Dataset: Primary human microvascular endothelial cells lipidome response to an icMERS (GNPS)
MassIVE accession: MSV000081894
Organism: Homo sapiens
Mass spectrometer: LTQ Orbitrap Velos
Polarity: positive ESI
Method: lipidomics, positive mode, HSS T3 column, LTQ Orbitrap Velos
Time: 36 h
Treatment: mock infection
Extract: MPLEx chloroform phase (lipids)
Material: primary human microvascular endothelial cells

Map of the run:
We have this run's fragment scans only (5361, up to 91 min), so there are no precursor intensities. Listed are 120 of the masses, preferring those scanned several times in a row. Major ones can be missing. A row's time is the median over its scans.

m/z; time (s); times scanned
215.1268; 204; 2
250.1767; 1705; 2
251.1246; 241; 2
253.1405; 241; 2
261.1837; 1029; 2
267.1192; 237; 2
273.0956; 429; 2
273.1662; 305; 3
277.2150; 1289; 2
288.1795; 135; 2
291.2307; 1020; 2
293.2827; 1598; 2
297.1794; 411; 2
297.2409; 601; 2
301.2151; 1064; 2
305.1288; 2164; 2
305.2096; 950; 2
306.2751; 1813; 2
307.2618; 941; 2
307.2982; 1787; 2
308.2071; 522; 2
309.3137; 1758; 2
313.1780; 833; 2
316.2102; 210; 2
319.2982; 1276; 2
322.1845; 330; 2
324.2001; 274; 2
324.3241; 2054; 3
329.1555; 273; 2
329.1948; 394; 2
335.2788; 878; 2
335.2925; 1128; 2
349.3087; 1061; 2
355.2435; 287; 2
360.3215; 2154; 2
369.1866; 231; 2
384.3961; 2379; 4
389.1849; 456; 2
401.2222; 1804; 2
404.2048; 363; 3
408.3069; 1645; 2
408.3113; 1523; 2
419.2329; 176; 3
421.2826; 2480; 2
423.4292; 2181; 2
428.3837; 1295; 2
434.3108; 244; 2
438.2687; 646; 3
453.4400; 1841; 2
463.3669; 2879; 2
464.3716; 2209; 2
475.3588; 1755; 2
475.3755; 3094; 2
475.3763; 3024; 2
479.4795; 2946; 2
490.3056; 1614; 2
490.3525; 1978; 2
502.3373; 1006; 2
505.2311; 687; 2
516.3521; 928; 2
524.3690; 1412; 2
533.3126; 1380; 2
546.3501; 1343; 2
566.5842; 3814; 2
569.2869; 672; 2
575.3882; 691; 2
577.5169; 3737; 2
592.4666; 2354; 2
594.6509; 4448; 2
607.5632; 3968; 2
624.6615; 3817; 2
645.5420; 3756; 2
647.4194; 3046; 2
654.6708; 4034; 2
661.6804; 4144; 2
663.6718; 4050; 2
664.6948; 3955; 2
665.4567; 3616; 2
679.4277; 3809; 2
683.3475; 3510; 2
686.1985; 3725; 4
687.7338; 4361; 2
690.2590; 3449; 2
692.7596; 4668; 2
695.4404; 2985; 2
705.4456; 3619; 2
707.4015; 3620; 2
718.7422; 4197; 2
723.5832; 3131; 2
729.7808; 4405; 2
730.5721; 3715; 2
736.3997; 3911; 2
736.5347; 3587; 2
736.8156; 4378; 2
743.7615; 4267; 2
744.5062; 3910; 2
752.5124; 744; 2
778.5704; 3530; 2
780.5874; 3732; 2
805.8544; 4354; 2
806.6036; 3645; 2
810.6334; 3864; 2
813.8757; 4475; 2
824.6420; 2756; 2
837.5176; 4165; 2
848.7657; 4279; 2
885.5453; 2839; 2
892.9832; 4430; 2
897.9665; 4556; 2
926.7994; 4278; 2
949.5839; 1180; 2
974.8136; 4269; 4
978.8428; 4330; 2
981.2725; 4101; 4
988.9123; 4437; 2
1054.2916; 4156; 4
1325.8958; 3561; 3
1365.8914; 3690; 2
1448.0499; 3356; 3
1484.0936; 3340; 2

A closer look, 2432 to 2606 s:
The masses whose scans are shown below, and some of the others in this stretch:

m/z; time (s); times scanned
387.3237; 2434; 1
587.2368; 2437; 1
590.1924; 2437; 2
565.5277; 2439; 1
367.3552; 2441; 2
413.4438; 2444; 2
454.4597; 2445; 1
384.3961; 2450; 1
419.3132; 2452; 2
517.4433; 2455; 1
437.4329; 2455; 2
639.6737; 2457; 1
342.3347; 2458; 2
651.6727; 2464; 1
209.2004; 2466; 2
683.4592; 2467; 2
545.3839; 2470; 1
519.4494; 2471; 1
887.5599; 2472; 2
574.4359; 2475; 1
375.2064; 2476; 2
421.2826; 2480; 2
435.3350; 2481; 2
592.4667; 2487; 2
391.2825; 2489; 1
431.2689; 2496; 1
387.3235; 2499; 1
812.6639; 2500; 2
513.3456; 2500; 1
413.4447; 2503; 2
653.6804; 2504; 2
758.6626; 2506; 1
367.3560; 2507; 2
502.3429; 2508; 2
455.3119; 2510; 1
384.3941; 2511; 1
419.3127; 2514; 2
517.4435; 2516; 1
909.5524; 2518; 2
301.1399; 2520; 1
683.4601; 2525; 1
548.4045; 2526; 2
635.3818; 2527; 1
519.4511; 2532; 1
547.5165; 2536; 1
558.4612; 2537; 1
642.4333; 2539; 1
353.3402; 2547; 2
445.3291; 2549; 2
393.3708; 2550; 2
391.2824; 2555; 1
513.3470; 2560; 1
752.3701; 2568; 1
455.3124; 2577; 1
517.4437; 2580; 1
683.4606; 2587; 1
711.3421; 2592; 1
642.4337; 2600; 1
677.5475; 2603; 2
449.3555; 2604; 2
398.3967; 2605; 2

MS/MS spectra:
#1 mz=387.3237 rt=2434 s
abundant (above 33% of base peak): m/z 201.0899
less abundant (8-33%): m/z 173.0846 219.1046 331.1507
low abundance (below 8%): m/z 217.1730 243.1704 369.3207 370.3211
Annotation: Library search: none. Candidate ion formulas, none certain: C26H43O2+, score 0.36.

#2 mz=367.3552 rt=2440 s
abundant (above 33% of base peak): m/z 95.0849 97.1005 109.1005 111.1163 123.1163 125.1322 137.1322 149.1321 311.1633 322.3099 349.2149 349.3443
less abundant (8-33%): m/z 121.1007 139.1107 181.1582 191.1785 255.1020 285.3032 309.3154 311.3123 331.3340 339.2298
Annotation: Ion C24H47O2+, likely [M+H]+ of C24H46O2; structure open. Confidence 0.73.
Peaks: 349.3443 = C24H45O+ (loss of H2O) | 331.3340 = C24H43+ (loss of 2 H2O) | 309.3154 = C21H41O+ (loss of C3H6O) | 191.1785 = C14H23+ | 181.1582 = C12H21O+ | 149.1321 = C11H17+ | 139.1107 = C9H15O+ | 137.1322 = C10H17+ | 125.1322 = C9H17+ | 123.1163 = C9H15+ | 121.1007 = C9H13+ | 111.1163 = C8H15+ | 109.1005 = C8H13+ | 97.1005 = C7H13+ | 95.0849 = C7H11+

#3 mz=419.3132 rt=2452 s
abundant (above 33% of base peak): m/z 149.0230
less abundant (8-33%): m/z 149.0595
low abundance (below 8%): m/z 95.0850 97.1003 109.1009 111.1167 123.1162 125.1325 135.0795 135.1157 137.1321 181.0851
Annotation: The ion is C26H43O4+. Confidence 0.98.
Peaks: 181.0851 = C10H13O3+ | 149.0595 = C9H9O2+ | 149.0230 = C8H5O3+ | 123.1162 = C9H15+ | 109.1009 = C8H13+

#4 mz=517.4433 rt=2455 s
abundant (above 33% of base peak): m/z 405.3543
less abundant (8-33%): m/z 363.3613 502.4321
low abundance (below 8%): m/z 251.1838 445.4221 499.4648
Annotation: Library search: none. Candidate ion formulas, none certain: C30H61O6+, score 0.59. The first would be C30H60O6 as [M+H]+. If C30H61O6+: peaks explained: 445.4221 C27H57O4+, 405.3543 C23H49O5+.

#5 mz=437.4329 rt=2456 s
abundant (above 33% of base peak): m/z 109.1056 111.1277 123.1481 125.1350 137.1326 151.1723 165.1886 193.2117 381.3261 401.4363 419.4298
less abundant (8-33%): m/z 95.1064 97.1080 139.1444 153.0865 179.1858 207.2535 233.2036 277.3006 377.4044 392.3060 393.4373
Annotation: The ion is C29H57O2+. A better scan would help confirm this. Some main peaks are unassigned, so the spectrum may be mixed.

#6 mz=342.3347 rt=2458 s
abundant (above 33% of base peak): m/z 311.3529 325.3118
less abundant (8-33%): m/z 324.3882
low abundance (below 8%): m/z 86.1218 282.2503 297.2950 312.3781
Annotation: Best ion formula, uncertain: C21H44NO2+.

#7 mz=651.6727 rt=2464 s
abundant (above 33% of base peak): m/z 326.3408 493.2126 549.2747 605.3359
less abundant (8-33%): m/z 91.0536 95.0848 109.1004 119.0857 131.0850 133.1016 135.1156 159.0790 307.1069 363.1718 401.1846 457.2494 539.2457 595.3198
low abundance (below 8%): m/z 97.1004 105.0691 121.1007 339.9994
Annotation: Best ion formula, uncertain: C42H87N2O2+. A better scan would help confirm this. Some main peaks are unassigned, so the spectrum may be mixed.

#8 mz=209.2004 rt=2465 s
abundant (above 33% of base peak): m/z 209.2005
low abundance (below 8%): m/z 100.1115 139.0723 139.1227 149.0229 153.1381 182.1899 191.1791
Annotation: Ion C13H25N2+, likely [M+H]+ of C13H24N2; structure open. Confidence 0.81.
Peaks: 209.2005 = C13H25N2+ precursor | 182.1899 = C12H24N+ (loss of HCN) | 153.1381 = C9H17N2+ (loss of C4H8) | 139.1227 = C8H15N2+ (loss of C5H10) | 100.1115 = C6H14N+

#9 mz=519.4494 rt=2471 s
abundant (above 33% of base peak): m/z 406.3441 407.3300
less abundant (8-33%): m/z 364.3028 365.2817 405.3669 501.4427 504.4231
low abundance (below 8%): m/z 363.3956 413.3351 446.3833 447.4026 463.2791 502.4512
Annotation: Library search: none. Candidate ion formulas, none certain: C32H59N2O3+, score 0.83. The first would be C32H58N2O3 as [M+H]+.

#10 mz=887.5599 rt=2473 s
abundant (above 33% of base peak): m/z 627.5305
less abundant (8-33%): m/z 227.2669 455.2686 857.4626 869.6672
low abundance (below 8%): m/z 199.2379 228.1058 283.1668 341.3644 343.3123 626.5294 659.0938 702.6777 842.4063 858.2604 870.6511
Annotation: Likely the lipid PI 38:4 (C47H83O13P, [M+H]+). Confidence 0.75.
Peaks: 627.5305 = C41H71O4+ | 455.2686 = C28H40O3P+

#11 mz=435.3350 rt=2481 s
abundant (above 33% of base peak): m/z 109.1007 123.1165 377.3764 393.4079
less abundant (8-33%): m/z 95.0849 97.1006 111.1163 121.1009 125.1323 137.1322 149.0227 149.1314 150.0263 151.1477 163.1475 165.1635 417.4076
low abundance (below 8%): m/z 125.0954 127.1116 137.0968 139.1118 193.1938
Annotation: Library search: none. No confident formula. Small ions: 165.1635 C12H21+, 163.1475 C12H19+, 151.1477 C11H19+, 149.1314 C11H17+, 139.1118 C9H15O+, 137.1322 C10H17+, 127.1116 C8H15O+, 125.1323 C9H17+, 123.1165 C9H15+, 121.1009 C9H13+, 111.1163 C8H15+, 109.1007 C8H13+, 97.1006 C7H13+, 95.0849 C7H11+.

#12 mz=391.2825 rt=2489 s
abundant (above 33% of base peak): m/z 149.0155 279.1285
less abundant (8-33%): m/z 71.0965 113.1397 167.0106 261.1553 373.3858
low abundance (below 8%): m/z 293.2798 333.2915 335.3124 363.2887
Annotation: Best ion formula, uncertain: C24H39O4+. A better scan would help confirm this. Some main peaks are unassigned, so the spectrum may be mixed.

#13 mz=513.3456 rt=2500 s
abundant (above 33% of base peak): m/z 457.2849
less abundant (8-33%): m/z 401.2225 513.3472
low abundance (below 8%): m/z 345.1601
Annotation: Best ion formula, uncertain: C32H50O3P+. Confidence 0.72.
Peaks: 513.3472 = C32H50O3P+ precursor | 457.2849 = C28H42O3P+ (loss of C4H8) | 401.2225 = C24H34O3P+
Ranked candidates for C32H49O3P [M+H]+: 12% CC(C)COp1oc2c(C(C)(C)C)cc(C(C)(C)C)cc2c2cc(C(C)(C)C)cc(C(C)(C)C)c2o1 | 8% CCCCOp1oc2c(C(C)(C)C)cc(C(C)(C)C)cc2c2cc(C(C)(C)C)cc(C(C)(C)C)c2o1 (in silico) | 4% CC(C)COp1oc2c(CC(C)C)cc(CC(C)C)cc2c2cc(CC(C)C)cc(CC(C)C)c2o1 | 76% none of these

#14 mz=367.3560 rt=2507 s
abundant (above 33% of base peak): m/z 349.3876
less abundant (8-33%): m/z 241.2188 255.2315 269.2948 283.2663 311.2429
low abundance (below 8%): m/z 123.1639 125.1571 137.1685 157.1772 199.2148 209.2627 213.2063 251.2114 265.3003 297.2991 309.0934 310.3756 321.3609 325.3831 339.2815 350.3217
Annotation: Best ion formula, uncertain: C24H47O2+. Some main peaks are unassigned, so the spectrum may be mixed.

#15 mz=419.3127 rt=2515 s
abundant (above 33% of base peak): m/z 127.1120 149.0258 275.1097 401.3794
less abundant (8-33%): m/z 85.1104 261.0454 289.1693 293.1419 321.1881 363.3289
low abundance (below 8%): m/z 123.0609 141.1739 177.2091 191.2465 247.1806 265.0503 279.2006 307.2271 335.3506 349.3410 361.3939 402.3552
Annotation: Best ion formula, uncertain: C26H43O4+. A better scan would help confirm this. Some main peaks are unassigned, so the spectrum may be mixed.

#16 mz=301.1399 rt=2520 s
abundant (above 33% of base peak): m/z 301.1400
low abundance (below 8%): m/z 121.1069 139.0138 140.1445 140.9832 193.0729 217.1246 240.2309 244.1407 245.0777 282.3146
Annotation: Best ion formula, uncertain: C16H22NaO4+.

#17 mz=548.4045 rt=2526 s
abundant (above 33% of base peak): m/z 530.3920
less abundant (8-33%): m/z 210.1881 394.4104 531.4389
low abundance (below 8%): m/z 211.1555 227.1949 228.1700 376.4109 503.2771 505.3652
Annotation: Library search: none. Candidate ion formulas, none certain: C31H54N3O5+, score 0.19.

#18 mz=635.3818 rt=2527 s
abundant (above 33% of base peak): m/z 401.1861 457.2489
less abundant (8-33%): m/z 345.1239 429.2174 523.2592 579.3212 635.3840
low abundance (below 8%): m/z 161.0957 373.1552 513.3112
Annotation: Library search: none. Candidate ion formulas, none certain: C39H56O5P+, score 0.28. Mass differences fit C4H8 to 579.3212.

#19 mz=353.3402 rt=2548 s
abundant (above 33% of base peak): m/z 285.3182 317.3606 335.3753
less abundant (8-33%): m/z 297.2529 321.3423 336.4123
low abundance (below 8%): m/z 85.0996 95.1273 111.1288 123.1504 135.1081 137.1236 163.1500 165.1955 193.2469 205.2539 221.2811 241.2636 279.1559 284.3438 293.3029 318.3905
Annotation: The ion is C23H45O2+. A better scan would help confirm this. Some main peaks are unassigned, so the spectrum may be mixed.

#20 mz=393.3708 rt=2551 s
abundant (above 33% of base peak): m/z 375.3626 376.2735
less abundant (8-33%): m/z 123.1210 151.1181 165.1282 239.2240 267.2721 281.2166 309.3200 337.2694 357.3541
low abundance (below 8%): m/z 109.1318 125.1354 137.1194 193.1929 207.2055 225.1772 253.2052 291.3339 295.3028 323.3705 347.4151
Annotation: Likely the lipid FA 26:2 (C26H48O2, [M+H]+). Confidence 0.75.
Peaks: 375.3626 = C26H47O+ (loss of H2O)

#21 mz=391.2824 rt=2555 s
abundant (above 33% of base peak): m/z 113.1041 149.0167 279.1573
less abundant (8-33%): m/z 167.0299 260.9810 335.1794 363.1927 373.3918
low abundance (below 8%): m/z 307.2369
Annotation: Best ion formula, uncertain: C24H39O4+. Some main peaks are unassigned, so the spectrum may be mixed.

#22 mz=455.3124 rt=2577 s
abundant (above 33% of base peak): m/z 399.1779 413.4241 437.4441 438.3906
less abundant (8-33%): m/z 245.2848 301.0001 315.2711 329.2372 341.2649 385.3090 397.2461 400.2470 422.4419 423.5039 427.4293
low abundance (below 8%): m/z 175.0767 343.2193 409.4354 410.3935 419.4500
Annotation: Best ion formula, uncertain: C27H44NaO4+. This ion alone may not settle the call.

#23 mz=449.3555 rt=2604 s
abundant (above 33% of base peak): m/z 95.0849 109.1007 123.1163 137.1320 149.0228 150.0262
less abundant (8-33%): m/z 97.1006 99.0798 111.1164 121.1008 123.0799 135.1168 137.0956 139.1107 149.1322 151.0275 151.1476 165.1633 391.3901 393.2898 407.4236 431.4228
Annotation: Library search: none. No confident formula. Small ions: 165.1633 C12H21+, 151.1476 C11H19+, 149.1322 C11H17+, 137.1320 C10H17+, 137.0956 C9H13O+, 135.1168 C10H15+, 123.1163 C9H15+, 121.1008 C9H13+, 111.1164 C8H15+, 109.1007 C8H13+, 97.1006 C7H13+, 95.0849 C7H11+.

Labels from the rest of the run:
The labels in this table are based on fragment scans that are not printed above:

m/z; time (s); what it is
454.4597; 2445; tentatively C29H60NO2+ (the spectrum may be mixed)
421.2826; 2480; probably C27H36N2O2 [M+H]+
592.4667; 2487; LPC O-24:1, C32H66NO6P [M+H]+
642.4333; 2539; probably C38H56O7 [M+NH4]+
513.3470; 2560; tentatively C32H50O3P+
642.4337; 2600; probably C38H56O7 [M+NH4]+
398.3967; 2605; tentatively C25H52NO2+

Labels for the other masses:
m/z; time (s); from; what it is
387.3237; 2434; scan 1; unknown
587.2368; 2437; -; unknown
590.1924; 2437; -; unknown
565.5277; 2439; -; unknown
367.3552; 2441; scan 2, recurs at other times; probably C24H46O2 [M+H]+ (perhaps background, or a peak's tail)
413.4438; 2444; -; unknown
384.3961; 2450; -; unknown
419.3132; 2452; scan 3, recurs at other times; C26H43O4+ (perhaps background, or a peak's tail)
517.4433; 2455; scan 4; unknown
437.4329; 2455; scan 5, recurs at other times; probably C29H57O2+ (the spectrum may be mixed) (perhaps background, or a peak's tail)
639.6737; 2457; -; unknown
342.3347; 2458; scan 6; tentatively C21H44NO2+
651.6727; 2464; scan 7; tentatively C42H87N2O2+ (the spectrum may be mixed)
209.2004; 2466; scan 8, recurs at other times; probably C13H24N2 [M+H]+ (perhaps background, or a peak's tail)
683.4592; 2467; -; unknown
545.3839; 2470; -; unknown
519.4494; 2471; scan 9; unknown
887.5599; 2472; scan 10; likely PI 38:4, C47H83O13P [M+H]+
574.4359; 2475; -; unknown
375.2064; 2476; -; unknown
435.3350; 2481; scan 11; unknown
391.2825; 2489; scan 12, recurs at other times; tentatively C24H39O4+ (the spectrum may be mixed) (perhaps background, or a peak's tail)
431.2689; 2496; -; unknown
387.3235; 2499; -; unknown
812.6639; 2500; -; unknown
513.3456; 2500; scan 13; tentatively C32H50O3P+
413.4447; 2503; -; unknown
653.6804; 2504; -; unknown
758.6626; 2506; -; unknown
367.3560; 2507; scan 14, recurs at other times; tentatively C24H47O2+ (the spectrum may be mixed) (perhaps background, or a peak's tail)
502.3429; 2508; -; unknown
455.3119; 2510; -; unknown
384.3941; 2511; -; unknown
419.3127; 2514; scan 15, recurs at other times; tentatively C26H43O4+ (the spectrum may be mixed) (perhaps background, or a peak's tail)
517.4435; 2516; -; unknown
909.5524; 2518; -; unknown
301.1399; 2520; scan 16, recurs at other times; tentatively C16H22NaO4+ (perhaps background, or a peak's tail)
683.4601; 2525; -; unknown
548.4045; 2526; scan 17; unknown
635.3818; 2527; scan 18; unknown
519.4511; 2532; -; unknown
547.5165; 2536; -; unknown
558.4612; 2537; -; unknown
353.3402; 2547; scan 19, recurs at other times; probably C23H45O2+ (the spectrum may be mixed) (perhaps background, or a peak's tail)
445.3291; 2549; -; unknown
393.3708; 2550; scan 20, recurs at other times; likely FA 26:2, C26H48O2 [M+H]+ (perhaps background, or a peak's tail)
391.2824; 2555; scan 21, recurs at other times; tentatively C24H39O4+ (the spectrum may be mixed) (perhaps background, or a peak's tail)
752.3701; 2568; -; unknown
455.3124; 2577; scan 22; tentatively C27H44NaO4+
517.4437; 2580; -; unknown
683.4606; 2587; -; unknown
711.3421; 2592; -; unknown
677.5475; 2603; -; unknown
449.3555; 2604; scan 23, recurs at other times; unknown (perhaps background, or a peak's tail)